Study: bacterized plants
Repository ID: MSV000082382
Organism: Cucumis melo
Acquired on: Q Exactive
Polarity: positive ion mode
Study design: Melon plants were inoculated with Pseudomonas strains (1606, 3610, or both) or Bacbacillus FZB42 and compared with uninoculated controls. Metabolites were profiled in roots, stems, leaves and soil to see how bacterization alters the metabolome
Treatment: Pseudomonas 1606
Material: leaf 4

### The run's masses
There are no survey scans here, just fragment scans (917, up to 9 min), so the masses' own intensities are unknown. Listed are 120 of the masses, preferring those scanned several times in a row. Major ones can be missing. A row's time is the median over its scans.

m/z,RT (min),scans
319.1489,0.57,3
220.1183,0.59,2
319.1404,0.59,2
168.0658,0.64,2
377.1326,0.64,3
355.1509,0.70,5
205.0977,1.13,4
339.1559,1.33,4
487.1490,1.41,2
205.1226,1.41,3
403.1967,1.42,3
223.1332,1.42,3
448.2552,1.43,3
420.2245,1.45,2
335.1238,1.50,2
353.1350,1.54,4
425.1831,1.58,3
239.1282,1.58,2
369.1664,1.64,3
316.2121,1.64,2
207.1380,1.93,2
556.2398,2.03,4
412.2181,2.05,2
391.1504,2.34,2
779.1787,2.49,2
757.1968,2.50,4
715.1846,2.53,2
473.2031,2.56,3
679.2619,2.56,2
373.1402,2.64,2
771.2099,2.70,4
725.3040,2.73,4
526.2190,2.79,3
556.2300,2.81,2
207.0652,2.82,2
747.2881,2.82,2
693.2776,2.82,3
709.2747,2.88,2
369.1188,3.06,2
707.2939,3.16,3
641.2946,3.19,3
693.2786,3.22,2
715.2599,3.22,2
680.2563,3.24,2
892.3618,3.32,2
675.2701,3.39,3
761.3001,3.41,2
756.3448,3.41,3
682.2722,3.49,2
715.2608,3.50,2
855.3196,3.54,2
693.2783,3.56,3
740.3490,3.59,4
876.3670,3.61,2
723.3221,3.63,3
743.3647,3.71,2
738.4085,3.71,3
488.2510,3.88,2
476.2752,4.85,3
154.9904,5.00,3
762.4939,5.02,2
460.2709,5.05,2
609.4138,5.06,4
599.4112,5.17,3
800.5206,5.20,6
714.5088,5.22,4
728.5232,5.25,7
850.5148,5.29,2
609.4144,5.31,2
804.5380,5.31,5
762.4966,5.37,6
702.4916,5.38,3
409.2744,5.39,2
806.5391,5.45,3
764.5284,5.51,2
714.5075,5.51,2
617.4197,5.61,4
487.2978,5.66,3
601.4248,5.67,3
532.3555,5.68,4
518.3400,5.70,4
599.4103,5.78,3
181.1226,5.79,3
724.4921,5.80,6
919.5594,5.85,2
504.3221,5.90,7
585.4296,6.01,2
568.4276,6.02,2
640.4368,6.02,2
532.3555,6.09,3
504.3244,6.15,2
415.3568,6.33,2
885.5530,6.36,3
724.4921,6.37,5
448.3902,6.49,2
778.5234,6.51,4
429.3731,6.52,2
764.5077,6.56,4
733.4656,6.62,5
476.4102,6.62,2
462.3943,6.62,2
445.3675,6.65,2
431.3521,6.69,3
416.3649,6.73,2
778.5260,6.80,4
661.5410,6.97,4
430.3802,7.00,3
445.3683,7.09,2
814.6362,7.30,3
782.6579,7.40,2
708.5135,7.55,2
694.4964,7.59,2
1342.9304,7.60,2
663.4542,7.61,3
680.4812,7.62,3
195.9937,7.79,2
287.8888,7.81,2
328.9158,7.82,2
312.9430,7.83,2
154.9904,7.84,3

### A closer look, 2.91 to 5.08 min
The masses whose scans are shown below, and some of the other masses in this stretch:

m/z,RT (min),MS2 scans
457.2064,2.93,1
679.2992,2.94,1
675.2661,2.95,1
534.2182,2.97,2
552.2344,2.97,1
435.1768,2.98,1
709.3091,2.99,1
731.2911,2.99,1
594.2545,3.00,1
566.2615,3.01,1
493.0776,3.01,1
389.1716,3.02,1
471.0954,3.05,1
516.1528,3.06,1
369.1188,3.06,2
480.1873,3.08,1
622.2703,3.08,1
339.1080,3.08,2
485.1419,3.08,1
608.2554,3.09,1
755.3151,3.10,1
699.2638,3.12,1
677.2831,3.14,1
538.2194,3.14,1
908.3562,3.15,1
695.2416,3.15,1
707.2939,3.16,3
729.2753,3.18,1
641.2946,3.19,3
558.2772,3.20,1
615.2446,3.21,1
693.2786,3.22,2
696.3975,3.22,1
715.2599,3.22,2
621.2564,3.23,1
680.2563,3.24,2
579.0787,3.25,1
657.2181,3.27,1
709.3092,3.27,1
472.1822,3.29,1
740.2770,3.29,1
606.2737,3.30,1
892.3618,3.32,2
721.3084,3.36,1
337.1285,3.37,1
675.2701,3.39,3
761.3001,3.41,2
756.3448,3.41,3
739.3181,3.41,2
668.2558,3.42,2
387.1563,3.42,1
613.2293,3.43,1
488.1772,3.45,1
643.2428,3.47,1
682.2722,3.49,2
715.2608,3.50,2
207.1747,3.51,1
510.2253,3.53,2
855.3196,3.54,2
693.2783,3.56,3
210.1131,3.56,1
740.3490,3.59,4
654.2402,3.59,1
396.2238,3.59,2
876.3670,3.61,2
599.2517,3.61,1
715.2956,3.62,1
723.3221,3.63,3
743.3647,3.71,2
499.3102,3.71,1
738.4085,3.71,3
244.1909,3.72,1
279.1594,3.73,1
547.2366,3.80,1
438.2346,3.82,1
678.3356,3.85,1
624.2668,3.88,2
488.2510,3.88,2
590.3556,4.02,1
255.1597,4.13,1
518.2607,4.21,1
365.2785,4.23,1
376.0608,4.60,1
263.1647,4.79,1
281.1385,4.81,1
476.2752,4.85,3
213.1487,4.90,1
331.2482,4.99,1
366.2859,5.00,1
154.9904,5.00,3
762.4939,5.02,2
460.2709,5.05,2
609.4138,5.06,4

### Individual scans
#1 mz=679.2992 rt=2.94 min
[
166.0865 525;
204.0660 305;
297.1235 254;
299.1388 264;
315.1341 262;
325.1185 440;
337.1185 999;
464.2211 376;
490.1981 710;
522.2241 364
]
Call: [M+H]+ of C35H42N4O10; best candidate, uncertain: Hv-NCC-1, COC(=O)C1C(=O)c2c([nH]c(Cc3[nH]c(C=O)c(C)c3CCO)c2C)C1c1[nH]c(CC2NC(=O)C(C(O)CO)=C2C)c(C)c1CCC(=O)O. Confidence 0.55. Likely class: Tetrapyrroles and derivatives.
Ranked candidates for C35H42N4O10 [M+H]+: 0.55 Hv-NCC-1, COC(=O)C1C(=O)c2c([nH]c(Cc3[nH]c(C=O)c(C)c3CCO)c2C)C1c1[nH]c(CC2NC(=O)C(C(O)CO)=C2C)c(C)c1CCC(=O)O | 0.45 not listed
Assigned peaks: 166.0865 C9H12NO2+ | 204.0660 C11H10NO3+ | 297.1235 C17H17N2O3+ | 299.1388 C17H19N2O3+ | 315.1341 C17H19N2O4+ | 325.1185 C18H17N2O4+ | 337.1185 C19H17N2O4+ | 490.1981 C27H28N3O6+ | 522.2241 C28H32N3O7+

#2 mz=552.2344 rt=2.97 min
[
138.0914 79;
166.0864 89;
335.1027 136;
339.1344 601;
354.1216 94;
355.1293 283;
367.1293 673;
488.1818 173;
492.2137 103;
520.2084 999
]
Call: Likely formula C29H33N3O8 ([M+H]+, ion C29H34N3O8+). Confidence 0.76. Likely class: Tetrapyrroles and derivatives.
Assigned peaks: 138.0914 C8H12NO+ | 166.0864 C9H12NO2+ | 335.1027 C19H15N2O4+ | 339.1344 C19H19N2O4+ | 355.1293 C19H19N2O5+ | 367.1293 C20H19N2O5+ | 488.1818 C27H26N3O6+ | 492.2137 C27H30N3O6+ | 520.2084 C28H30N3O7+

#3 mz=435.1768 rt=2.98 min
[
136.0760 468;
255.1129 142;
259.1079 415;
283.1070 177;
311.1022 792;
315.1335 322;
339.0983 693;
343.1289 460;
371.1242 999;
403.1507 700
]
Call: Likely formula C21H26N2O8 ([M+H]+, ion C21H27N2O8+). Confidence 0.81.
Assigned peaks: 136.0760 C8H10NO+ | 255.1129 C15H15N2O2+ | 259.1079 C14H15N2O3+ | 283.1070 C16H15N2O3+ | 315.1335 C17H19N2O4+ | 339.0983 C18H15N2O5+ | 343.1289 C18H19N2O5+ | 371.1242 C19H19N2O6+ | 403.1507 C20H23N2O7+

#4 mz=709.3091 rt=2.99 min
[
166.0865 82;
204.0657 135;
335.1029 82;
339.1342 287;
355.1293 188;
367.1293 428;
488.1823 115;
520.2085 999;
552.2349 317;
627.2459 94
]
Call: Candidate ion formulas, none certain: C36H45N4O11+, score 0.11.

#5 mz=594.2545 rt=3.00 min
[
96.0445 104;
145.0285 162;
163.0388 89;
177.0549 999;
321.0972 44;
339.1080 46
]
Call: Candidate ion formulas, none certain: C29H40NO12+, score 0.57. If right, neutral C29H36O12, [M+NH4]+. If C29H40NO12+: fragments: 339.1080 C16H19O8+, 321.0972 C16H17O7+, 177.0549 C10H9O3+, 163.0388 C9H7O3+, 145.0285 C9H5O2+.

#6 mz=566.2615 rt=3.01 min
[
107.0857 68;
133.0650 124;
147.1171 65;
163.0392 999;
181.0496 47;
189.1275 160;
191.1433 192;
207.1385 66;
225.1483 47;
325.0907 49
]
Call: Tentatively CC(=O)C=CC1=C(C)C(O)C(OC2OC(COC(=O)C=Cc3ccc(O)c(O)c3)C(O)C(O)C2O)CC1(C)C or a related isomer (C28H36O11, [M+NH4]+). Confidence 0.51.
Ranked candidates for C28H36O11 [M+NH4]+: 0.27 CC(=O)C=CC1=C(C)C(O)C(OC2OC(COC(=O)C=Cc3ccc(O)c(O)c3)C(O)C(O)C2O)CC1(C)C | 0.25 CC1=CC(=O)CC(C)(C)C1(O)C=CC(C)OC1OC(COC(=O)C=Cc2ccc(O)c(O)c2)C(O)C(O)C1O | 0.48 not listed
Assigned peaks: 107.0857 C8H11+ | 133.0650 C9H9O+ | 147.1171 C11H15+ | 163.0392 C9H7O3+ | 181.0496 C9H9O4+ | 189.1275 C13H17O+ | 191.1433 C13H19O+ | 207.1385 C13H19O2+ | 225.1483 C13H21O3+

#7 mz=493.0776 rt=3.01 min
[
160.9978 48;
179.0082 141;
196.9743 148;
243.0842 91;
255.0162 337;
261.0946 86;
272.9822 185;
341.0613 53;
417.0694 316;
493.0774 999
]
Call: Candidate ion formulas, none certain: C23H19ClN2NaO7+, score 0.16.

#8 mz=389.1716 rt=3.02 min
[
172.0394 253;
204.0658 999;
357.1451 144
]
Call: Likely formula C20H24N2O6 ([M+H]+, ion C20H25N2O6+). Confidence 0.74.
Assigned peaks: 172.0394 C10H6NO2+ | 204.0658 C11H10NO3+ | 357.1451 C19H21N2O5+

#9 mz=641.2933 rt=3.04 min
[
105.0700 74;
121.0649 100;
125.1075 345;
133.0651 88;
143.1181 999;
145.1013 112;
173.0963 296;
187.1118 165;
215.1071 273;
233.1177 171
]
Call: Candidate ion formulas, none certain: C30H45N2O13+, score 0.21. Small ions: 145.1013 C11H13+, 143.1181 C7H15N2O+, 125.1075 C7H13N2+, 121.0649 C8H9O+, 105.0700 C8H9+.

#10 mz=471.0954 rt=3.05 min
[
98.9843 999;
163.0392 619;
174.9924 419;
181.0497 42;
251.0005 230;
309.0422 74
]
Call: Candidate ion formulas, none certain: C18H26NaO9P2+, score 0.21.

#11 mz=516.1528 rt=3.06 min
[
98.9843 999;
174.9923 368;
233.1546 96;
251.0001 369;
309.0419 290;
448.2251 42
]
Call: Not annotated.

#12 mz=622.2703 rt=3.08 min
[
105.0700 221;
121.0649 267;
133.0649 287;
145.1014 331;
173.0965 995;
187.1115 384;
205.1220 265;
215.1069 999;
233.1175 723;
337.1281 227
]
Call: Best ion formula, uncertain: C27H44NO15+. Confidence 0.51.
Assigned peaks: 105.0700 C8H9+ | 121.0649 C8H9O+ | 133.0649 C9H9O+ | 145.1014 C11H13+ | 173.0965 C12H13O+ | 187.1115 C13H15O+ | 205.1220 C13H17O2+ | 215.1069 C14H15O2+ | 233.1175 C14H17O3+ | 337.1281 C17H21O7+

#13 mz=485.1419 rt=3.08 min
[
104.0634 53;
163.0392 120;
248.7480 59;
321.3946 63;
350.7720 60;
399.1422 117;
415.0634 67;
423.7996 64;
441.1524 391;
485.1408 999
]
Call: Best ion formula, uncertain: C23H26NaO10+. Confidence 0.80.
Ranked candidates for C23H26O10 [M+Na]+: 0.14 COc1cc(O)c2c(c1)C1OC1CC(OC(C)=O)C(OC(C)=O)C(=O)C=CCC(C)OC2=O | 0.86 not listed
Assigned peaks: 163.0392 C9H7O3+ | 399.1422 C20H24NaO7+ | 415.0634 C18H16NaO10+ | 441.1524 C22H26NaO8+ | 485.1408 C23H26NaO10+ (precursor)

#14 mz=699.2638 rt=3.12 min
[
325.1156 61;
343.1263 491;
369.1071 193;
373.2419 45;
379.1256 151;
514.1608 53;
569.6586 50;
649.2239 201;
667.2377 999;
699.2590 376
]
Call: Likely formula C35H40N4O10 ([M+Na]+, ion C35H40N4NaO10+). Confidence 0.98. Likely class: Tetrapyrroles and derivatives.
Ranked candidates for C35H40N4O10 [M+Na]+: 0.21 Ep-PxB-3, COC(=O)C1C(=O)c2c([nH]c(Cc3[nH]c(C=O)c(C)c3CCO)c2C)C1c1[nH]c(C=C2NC(=O)C(C(O)CO)=C2C)c(C)c1CCC(=O)O (in silico) | 0.79 not listed
Assigned peaks: 667.2377 C34H36N4NaO9+ | 699.2590 C35H40N4NaO10+ (precursor)

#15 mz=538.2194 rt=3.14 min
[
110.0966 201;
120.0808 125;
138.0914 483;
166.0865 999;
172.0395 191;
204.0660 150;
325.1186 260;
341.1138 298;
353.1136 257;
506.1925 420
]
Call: Likely formula C28H31N3O8 ([M+H]+, ion C28H32N3O8+). Confidence 0.82.
Assigned peaks: 110.0966 C7H12N+ | 120.0808 C8H10N+ | 138.0914 C8H12NO+ | 166.0865 C9H12NO2+ | 172.0395 C10H6NO2+ | 204.0660 C11H10NO3+ | 325.1186 C18H17N2O4+ | 341.1138 C18H17N2O5+ | 353.1136 C19H17N2O5+ | 506.1925 C27H28N3O7+

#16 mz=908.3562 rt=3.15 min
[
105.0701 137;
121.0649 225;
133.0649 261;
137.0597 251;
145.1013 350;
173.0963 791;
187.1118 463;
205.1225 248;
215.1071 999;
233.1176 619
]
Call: Small ions: 145.1013 C11H13+, 121.0649 C8H9O+, 105.0701 C8H9+.

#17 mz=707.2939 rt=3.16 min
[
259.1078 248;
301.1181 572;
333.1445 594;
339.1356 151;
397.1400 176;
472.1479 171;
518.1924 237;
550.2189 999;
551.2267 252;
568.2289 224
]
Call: Likely formula C36H42N4O11 ([M+H]+, ion C36H43N4O11+). Confidence 0.73.
Assigned peaks: 259.1078 C14H15N2O3+ | 301.1181 C16H17N2O4+ | 333.1445 C17H21N2O5+ | 339.1356 C22H17N3O+• | 397.1400 C21H21N2O6+ | 472.1479 C23H24N2O9+• | 518.1924 C28H28N3O7+ | 550.2189 C29H32N3O8+ | 568.2289 C29H34N3O9+

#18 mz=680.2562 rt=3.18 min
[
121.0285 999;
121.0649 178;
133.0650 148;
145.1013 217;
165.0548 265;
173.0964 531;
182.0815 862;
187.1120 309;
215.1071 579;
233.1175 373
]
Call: Candidate ion formulas, none certain: C32H42NO15+, score 0.77. If right, neutral C32H38O15, [M+NH4]+. If C32H42NO15+: assigned product ions: 233.1175 C14H17O3+, 215.1071 C14H15O2+, 187.1120 C13H15O+, 182.0815 C9H12NO3+, 173.0964 C12H13O+, 165.0548 C9H9O3+, 145.1013 C11H13+, 133.0650 C9H9O+, 121.0649 C8H9O+, 121.0285 C7H5O2+.

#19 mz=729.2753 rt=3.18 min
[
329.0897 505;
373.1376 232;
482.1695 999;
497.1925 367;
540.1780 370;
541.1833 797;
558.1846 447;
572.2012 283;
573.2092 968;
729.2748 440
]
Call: Elutes with scan 17, and the two masses fit one molecule, C36H42N4O11, as [M+H]+ there and [M+Na]+ here. That would make the ion C36H42N4NaO11+.
Assigned peaks: 329.0897 C18H14N2NaO3+ | 373.1376 C17H22N2NaO6+ | 482.1695 C26H25N3NaO5+ | 558.1846 C28H29N3NaO8+ | 729.2748 C36H42N4NaO11+ (precursor)

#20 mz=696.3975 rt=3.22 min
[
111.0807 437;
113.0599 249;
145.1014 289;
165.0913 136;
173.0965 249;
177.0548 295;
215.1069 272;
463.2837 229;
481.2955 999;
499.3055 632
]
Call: Ion formula C36H58NO12+; adduct and structure open. Confidence 1.00. Likely class: Steroids and steroid derivatives.
Assigned peaks: 111.0807 C7H11O+ | 113.0599 C6H9O2+ | 145.1014 C11H13+ | 165.0913 C10H13O2+ | 173.0965 C12H13O+ | 177.0548 C10H9O3+ | 215.1069 C14H15O2+ | 499.3055 C30H43O6+

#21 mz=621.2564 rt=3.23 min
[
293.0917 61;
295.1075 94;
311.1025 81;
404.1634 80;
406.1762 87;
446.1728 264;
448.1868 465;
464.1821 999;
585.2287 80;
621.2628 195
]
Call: No annotation.

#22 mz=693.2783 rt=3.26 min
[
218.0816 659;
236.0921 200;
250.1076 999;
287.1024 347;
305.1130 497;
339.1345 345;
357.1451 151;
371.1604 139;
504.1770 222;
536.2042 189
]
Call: Best ion formula, uncertain: C35H41N4O11+. This ion alone may not settle the call. Confidence 0.56.
Assigned peaks: 218.0816 C12H12NO3+ | 236.0921 C12H14NO4+ | 250.1076 C13H16NO4+ | 287.1024 C15H15N2O4+ | 305.1130 C15H17N2O5+ | 339.1345 C19H19N2O4+ | 357.1451 C19H21N2O5+ | 371.1604 C20H23N2O5+ | 504.1770 C27H26N3O7+ | 536.2042 C28H30N3O8+

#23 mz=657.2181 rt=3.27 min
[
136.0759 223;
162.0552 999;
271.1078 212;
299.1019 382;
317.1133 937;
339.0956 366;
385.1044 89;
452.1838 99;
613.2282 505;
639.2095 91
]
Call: Ion C33H28F3N8O4+; neutral C33H27F3N8O4, RDBE 23; structure open.
Assigned peaks: 136.0759 C8H10NO+ | 162.0552 C9H8NO2+ | 317.1133 C22H15F2+ | 613.2282 C32H28F3N8O2+ | 639.2095 C33H26F3N8O3+

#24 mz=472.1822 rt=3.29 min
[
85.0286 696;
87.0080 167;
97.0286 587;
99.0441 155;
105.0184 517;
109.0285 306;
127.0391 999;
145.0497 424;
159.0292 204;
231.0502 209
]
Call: Likely formula C21H26O11 ([M+NH4]+, ion C21H30NO11+). Confidence 0.99.
Assigned peaks: 85.0286 C4H5O2+ | 87.0080 C3H3O3+ | 97.0286 C5H5O2+ | 99.0441 C5H7O2+ | 105.0184 C3H5O4+ | 109.0285 C6H5O2+ | 127.0391 C6H7O3+ | 145.0497 C6H9O4+ | 159.0292 C6H7O5+ | 231.0502 C9H11O7+

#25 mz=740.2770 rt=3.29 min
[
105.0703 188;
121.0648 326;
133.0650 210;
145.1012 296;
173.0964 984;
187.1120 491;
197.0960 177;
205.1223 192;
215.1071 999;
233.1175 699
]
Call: Candidate ion formulas, none certain: C34H46NO17+, score 0.83. If right, neutral C34H42O17, [M+NH4]+. If C34H46NO17+: fragments: 233.1175 C14H17O3+, 215.1071 C14H15O2+, 205.1223 C13H17O2+, 197.0960 C14H13O+, 187.1120 C13H15O+, 173.0964 C12H13O+, 145.1012 C11H13+, 133.0650 C9H9O+, 121.0648 C8H9O+, 105.0703 C8H9+.

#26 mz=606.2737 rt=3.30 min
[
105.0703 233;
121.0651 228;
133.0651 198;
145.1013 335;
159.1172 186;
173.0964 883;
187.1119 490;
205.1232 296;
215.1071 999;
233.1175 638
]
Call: Candidate ion formulas, none certain: C31H44NO9S+, score 0.23. Small ions: 159.1172 C12H15+, 145.1013 C11H13+, 121.0651 C8H9O+, 105.0703 C8H9+.

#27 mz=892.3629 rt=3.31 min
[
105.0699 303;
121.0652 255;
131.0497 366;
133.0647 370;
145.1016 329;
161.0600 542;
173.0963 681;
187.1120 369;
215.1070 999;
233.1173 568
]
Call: Best ion formula, uncertain: C43H58NO19+. Confidence 0.81.
Assigned peaks: 105.0699 C8H9+ | 121.0652 C8H9O+ | 131.0497 C9H7O+ | 133.0647 C9H9O+ | 145.1016 C11H13+ | 161.0600 C10H9O2+ | 173.0963 C12H13O+ | 187.1120 C13H15O+ | 215.1070 C14H15O2+ | 233.1173 C14H17O3+

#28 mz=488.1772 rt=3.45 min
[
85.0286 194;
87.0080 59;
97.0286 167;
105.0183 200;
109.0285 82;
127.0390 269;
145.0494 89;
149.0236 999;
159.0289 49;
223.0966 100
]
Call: Ion formula C21H30NO12+; adduct and structure open. Confidence 0.98. Likely class: Carboxylic acids and derivatives.
Assigned peaks: 85.0286 C4H5O2+ | 87.0080 C3H3O3+ | 97.0286 C5H5O2+ | 105.0183 C3H5O4+ | 109.0285 C6H5O2+ | 127.0390 C6H7O3+ | 145.0494 C6H9O4+ | 149.0236 C8H5O3+ | 159.0289 C6H7O5+ | 223.0966 C12H15O4+

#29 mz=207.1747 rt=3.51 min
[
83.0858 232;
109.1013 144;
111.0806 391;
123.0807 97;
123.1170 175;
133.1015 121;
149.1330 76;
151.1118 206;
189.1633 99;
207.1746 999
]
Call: Ion formula C14H23O+; adduct and structure open. Confidence 1.00.
Ranked candidates for C14H22O [M+H]+: 0.08 CC(=O)C(C)=CC1C(C)=CCCC1(C)C | 0.05 alpha-Irone, CC(=O)C=CC1C(C)=CCC(C)C1(C)C | 0.87 not listed
Assigned peaks: 83.0858 C6H11+ | 109.1013 C8H13+ | 111.0806 C7H11O+ | 123.0807 C8H11O+ | 123.1170 C9H15+ | 133.1015 C10H13+ | 149.1330 C11H17+ | 151.1118 C10H15O+ | 189.1633 C14H21+ | 207.1746 C14H23O+ (precursor)

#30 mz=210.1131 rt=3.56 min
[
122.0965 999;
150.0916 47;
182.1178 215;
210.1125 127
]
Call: Likely formula C11H15NO3 ([M+H]+, ion C11H16NO3+). Confidence 1.00.
Ranked candidates for C11H15NO3 [M+H]+: 0.11 methyl 2-(3-formyl-2,5-dimethylpyrrol-1-yl)propanoate, COC(=O)C(C)n1c(C)cc(C=O)c1C | 0.03 2-(5-formyl-2,4-dimethyl-1H-pyrrol-3-yl)ethyl acetate, CC(=O)OCCc1c(C)[nH]c(C=O)c1C | 0.86 not listed
Assigned peaks: 122.0965 C8H12N+ | 150.0916 C9H12NO+ | 182.1178 C10H16NO2+ | 210.1125 C11H16NO3+ (precursor)

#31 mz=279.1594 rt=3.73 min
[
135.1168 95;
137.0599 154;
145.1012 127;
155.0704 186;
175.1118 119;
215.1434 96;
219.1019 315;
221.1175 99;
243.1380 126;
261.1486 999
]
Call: Likely formula C16H22O4 ([M+H]+, ion C16H23O4+). Confidence 0.98.
Assigned peaks: 135.1168 C10H15+ | 137.0599 C8H9O2+ | 145.1012 C11H13+ | 155.0704 C8H11O3+ | 175.1118 C12H15O+ | 215.1434 C15H19O+ | 219.1019 C13H15O3+ | 221.1175 C13H17O3+ | 243.1380 C16H19O2+ | 261.1486 C16H21O3+

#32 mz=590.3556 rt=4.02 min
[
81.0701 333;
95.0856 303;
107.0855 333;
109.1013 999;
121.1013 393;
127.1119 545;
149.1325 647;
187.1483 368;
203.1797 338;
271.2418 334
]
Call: Likely formula C29H48O11 ([M+NH4]+, ion C29H52NO11+). Confidence 0.81.
Assigned peaks: 81.0701 C6H9+ | 95.0856 C7H11+ | 107.0855 C8H11+ | 109.1013 C8H13+ | 121.1013 C9H13+ | 127.1119 C8H15O+ | 149.1325 C11H17+ | 187.1483 C14H19+ | 203.1797 C15H23+ | 271.2418 C20H31+

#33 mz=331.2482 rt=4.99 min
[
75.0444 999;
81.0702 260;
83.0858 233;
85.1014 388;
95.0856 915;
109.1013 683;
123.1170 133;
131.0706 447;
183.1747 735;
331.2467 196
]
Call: Ion formula C18H35O5+; adduct and structure open. Confidence 0.98.
Assigned peaks: 75.0444 C3H7O2+ | 81.0702 C6H9+ | 83.0858 C6H11+ | 85.1014 C6H13+ | 95.0856 C7H11+ | 109.1013 C8H13+ | 123.1170 C9H15+ | 131.0706 C6H11O3+ | 183.1747 C12H23O+ | 331.2467 C18H35O5+ (precursor)

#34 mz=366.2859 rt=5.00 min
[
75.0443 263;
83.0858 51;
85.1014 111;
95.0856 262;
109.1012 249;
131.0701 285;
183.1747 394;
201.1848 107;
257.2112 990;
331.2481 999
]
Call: Likely formula C18H36O6 ([M+NH4]+, ion C18H40NO6+). Confidence 1.00. Likely class: Glycerolipids.
Ranked candidates for C18H36O6 [M+NH4]+: 0.46 [3-(2,3-dihydroxypropoxy)-2-hydroxypropyl] dodecanoate, CCCCCCCCCCCC(=O)OCC(O)COCC(O)CO | 0.04 [2-(2,3-dihydroxypropoxy)-3-hydroxypropyl] dodecanoate, CCCCCCCCCCCC(=O)OCC(CO)OCC(O)CO | 0.50 not listed
Assigned peaks: 75.0443 C3H7O2+ | 83.0858 C6H11+ | 85.1014 C6H13+ | 95.0856 C7H11+ | 109.1012 C8H13+ | 131.0701 C6H11O3+ | 183.1747 C12H23O+ | 201.1848 C12H25O2+ | 257.2112 C15H29O3+ | 331.2481 C18H35O5+

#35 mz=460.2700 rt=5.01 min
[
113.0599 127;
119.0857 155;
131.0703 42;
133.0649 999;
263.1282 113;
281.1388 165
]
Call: Best ion formula, uncertain: C26H38NO6+. Confidence 0.84.
Assigned peaks: 113.0599 C6H9O2+ | 119.0857 C9H11+ | 131.0703 C6H11O3+ | 133.0649 C9H9O+ | 263.1282 C15H19O4+ | 281.1388 C15H21O5+

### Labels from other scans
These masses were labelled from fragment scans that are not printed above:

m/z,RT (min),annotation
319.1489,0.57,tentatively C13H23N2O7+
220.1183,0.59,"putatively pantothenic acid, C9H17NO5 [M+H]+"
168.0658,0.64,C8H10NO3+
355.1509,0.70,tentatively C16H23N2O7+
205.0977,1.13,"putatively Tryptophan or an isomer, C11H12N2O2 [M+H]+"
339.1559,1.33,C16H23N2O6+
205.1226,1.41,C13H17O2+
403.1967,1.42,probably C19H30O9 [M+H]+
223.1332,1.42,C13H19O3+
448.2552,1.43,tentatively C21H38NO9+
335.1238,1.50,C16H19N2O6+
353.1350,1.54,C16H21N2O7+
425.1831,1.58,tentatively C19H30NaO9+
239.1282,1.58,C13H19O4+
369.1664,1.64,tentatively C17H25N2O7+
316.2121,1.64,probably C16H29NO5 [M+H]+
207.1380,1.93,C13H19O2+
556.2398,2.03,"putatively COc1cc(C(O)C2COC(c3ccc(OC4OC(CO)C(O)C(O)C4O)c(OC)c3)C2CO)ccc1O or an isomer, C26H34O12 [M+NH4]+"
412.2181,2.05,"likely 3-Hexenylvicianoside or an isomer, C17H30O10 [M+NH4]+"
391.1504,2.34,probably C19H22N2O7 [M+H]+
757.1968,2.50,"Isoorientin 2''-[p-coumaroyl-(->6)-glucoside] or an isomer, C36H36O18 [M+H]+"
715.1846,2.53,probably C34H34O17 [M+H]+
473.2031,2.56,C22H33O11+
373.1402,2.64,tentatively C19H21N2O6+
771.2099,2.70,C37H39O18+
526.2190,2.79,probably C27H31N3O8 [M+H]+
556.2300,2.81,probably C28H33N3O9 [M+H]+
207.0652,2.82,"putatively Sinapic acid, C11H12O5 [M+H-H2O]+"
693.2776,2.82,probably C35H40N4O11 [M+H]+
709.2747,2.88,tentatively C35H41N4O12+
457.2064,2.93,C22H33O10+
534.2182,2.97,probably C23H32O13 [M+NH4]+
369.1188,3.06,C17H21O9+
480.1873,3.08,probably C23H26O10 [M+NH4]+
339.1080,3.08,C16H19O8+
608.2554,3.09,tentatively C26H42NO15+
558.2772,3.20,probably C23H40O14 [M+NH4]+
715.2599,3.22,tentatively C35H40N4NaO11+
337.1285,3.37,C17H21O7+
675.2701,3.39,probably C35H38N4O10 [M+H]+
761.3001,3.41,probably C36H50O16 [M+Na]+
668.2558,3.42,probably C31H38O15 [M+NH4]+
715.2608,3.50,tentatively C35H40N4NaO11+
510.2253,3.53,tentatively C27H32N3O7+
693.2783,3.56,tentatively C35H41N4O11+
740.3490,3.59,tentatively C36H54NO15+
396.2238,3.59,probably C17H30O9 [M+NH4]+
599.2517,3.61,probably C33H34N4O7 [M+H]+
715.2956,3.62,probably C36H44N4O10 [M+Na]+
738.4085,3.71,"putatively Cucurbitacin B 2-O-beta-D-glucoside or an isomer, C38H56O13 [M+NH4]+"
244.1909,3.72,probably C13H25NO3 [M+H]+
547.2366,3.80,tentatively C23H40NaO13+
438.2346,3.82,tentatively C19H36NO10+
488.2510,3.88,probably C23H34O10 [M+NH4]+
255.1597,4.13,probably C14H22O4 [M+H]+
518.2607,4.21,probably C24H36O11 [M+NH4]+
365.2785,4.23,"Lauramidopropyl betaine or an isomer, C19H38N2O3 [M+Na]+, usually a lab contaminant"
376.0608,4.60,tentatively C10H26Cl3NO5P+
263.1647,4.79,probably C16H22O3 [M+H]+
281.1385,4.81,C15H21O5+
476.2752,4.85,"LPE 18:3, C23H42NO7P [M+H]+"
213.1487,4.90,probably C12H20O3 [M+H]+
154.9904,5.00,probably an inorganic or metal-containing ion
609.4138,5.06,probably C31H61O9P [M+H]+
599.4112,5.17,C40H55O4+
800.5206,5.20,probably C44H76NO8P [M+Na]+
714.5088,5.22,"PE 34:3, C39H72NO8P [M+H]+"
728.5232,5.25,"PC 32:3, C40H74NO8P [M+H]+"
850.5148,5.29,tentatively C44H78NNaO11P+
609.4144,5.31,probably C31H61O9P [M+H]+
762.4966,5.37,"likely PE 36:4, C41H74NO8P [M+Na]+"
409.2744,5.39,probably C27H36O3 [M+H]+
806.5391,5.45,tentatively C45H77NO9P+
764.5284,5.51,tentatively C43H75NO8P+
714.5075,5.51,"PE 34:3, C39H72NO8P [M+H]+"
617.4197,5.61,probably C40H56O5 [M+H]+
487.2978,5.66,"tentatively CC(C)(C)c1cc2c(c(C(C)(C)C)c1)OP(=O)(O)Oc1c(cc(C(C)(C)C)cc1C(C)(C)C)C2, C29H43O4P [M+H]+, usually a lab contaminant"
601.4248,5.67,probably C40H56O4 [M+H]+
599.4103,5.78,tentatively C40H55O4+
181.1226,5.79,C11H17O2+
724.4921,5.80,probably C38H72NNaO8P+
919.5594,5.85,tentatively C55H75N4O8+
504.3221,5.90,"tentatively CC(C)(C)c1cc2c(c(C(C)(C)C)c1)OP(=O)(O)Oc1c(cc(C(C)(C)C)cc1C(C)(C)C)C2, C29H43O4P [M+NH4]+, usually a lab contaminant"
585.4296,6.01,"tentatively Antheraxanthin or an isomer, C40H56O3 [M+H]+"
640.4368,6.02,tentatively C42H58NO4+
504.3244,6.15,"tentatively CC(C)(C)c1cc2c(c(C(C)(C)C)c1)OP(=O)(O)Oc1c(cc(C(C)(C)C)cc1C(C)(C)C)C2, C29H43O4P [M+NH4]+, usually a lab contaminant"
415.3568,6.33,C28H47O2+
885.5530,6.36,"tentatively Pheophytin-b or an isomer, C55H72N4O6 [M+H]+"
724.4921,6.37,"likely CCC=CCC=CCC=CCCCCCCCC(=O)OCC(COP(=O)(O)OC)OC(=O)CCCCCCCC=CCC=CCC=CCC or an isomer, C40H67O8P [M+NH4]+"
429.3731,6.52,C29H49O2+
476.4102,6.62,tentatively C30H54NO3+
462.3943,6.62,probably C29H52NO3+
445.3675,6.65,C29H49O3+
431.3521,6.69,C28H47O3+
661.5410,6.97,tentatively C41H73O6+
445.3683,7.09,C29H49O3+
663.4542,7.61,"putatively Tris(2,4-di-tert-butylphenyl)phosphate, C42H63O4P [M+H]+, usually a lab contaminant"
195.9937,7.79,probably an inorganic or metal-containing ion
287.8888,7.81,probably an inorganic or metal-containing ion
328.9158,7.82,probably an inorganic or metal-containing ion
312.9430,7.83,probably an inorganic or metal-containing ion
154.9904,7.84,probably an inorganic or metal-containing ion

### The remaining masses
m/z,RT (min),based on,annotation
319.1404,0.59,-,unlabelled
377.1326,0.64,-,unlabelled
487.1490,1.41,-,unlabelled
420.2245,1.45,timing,probably [M+NH4]+ of the molecule that gives 403.1967 (C19H30O9)
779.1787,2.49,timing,probably [M+Na]+ of the molecule that gives 757.1968 (C36H36O18)
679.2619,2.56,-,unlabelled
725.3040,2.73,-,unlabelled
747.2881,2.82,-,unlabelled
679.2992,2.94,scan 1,"tentatively Hv-NCC-1, C35H42N4O10 [M+H]+"
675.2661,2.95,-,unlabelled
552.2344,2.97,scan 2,probably C29H33N3O8 [M+H]+
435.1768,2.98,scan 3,probably C21H26N2O8 [M+H]+
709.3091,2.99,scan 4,unlabelled
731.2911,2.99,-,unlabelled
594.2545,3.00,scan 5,unlabelled
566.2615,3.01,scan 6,"tentatively CC(=O)C=CC1=C(C)C(O)C(OC2OC(COC(=O)C=Cc3ccc(O)c(O)c3)C(O)C(O)C2O)CC1(C)C or an isomer, C28H36O11 [M+NH4]+"
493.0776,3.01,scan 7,unlabelled
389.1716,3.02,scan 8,probably C20H24N2O6 [M+H]+
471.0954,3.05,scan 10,unlabelled
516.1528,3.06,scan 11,unlabelled
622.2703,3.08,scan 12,tentatively C27H44NO15+
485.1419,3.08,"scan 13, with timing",probably [M+Na]+ of the molecule that gives 480.1873 (C23H26O10)
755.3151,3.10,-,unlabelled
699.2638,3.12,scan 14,probably C35H40N4O10 [M+Na]+
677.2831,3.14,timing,probably [M+H]+ of the molecule that gives 699.2638 (C35H40N4O10)
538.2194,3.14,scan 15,probably C28H31N3O8 [M+H]+
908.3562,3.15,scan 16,unlabelled
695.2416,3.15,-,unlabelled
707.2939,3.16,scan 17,probably C36H42N4O11 [M+H]+
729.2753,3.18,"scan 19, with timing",probably [M+Na]+ of the molecule that gives 707.2939 (C36H42N4O11)
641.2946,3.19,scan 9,unlabelled
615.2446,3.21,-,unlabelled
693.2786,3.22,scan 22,tentatively C35H41N4O11+
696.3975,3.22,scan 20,C36H58NO12+
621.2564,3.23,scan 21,unlabelled
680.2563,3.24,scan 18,unlabelled
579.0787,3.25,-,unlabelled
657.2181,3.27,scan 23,C33H28F3N8O4+
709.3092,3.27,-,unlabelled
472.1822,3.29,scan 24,probably C21H26O11 [M+NH4]+
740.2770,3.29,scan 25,unlabelled
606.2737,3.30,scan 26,unlabelled
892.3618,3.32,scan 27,tentatively C43H58NO19+
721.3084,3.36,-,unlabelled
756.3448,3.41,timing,probably [M+NH4]+ of the molecule that gives 761.3001 (C36H50O16)
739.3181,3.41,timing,probably [M+H]+ of the molecule that gives 761.3001 (C36H50O16)
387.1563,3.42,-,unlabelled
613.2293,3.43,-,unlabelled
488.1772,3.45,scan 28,C21H30NO12+
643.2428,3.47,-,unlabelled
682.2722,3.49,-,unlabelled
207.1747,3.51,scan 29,C14H23O+
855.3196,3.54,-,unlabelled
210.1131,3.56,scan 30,probably C11H15NO3 [M+H]+
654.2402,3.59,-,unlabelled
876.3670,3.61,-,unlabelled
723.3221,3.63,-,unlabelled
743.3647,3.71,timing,probably [M+Na]+ of the molecule that gives 738.4085 (putatively Cucurbitacin B 2-O-beta-D-glucoside or an isomer)
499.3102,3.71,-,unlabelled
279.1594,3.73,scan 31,probably C16H22O4 [M+H]+
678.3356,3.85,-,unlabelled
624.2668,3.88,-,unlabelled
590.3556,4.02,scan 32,probably C29H48O11 [M+NH4]+
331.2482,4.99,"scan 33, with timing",probably [M+H-H2O]+ of the molecule that gives 366.2859 (C18H36O6)
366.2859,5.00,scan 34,probably C18H36O6 [M+NH4]+
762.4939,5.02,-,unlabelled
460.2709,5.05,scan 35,tentatively C26H38NO6+
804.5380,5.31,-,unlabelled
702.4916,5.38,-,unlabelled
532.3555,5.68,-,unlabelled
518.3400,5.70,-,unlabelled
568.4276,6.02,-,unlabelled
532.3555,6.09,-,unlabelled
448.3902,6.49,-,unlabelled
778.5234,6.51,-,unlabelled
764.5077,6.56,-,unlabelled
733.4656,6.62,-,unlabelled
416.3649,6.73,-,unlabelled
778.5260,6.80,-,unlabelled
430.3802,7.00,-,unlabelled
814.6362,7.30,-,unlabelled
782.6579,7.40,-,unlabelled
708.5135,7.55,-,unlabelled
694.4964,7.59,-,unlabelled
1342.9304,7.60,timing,"probably [2M+NH4]+ of the molecule that gives 663.4542 (putatively Tris(2,4-di-tert-butylphenyl)phosphate), usually a lab contaminant"
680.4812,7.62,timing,"probably [M+NH4]+ of the molecule that gives 663.4542 (putatively Tris(2,4-di-tert-butylphenyl)phosphate), usually a lab contaminant"

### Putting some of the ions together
- At 1.42 min, 2 masses probably come from one molecule, C19H30O9: 403.1967 [M+H]+ and 420.2245 [M+NH4]+.
- At 2.50 min, 2 masses probably come from one molecule, Isoorientin 2''-[p-coumaroyl-(->6)-glucoside] or an isomer (C36H36O18): 757.1968 [M+H]+ and 779.1787 [M+Na]+.
- At 3.08 min, 2 masses probably come from one molecule, C23H26O10: 480.1873 [M+NH4]+ and 485.1419 [M+Na]+.
- At 3.12 min, 2 masses probably come from one molecule, C35H40N4O10: 699.2638 [M+Na]+ and 677.2831 [M+H]+.
- At 3.16 min, 2 masses probably come from one molecule, C36H42N4O11: 707.2939 [M+H]+ and 729.2753 [M+Na]+.
- At 3.41 min, 3 masses probably come from one molecule, C36H50O16: 761.3001 [M+Na]+, 739.3181 [M+H]+ and 756.3448 [M+NH4]+.
- At 3.71 min, 2 masses probably come from one molecule, putatively Cucurbitacin B 2-O-beta-D-glucoside or an isomer (C38H56O13): 738.4085 [M+NH4]+ and 743.3647 [M+Na]+.
- At 5.00 min, 2 masses probably come from one molecule, C18H36O6: 366.2859 [M+NH4]+ and 331.2482 [M+H-H2O]+.
- At 7.61 min, 3 masses probably come from one molecule, putatively Tris(2,4-di-tert-butylphenyl)phosphate (C42H63O4P), usually a lab contaminant: 663.4542 [M+H]+, 680.4812 [M+NH4]+ and 1342.9304 [2M+NH4]+.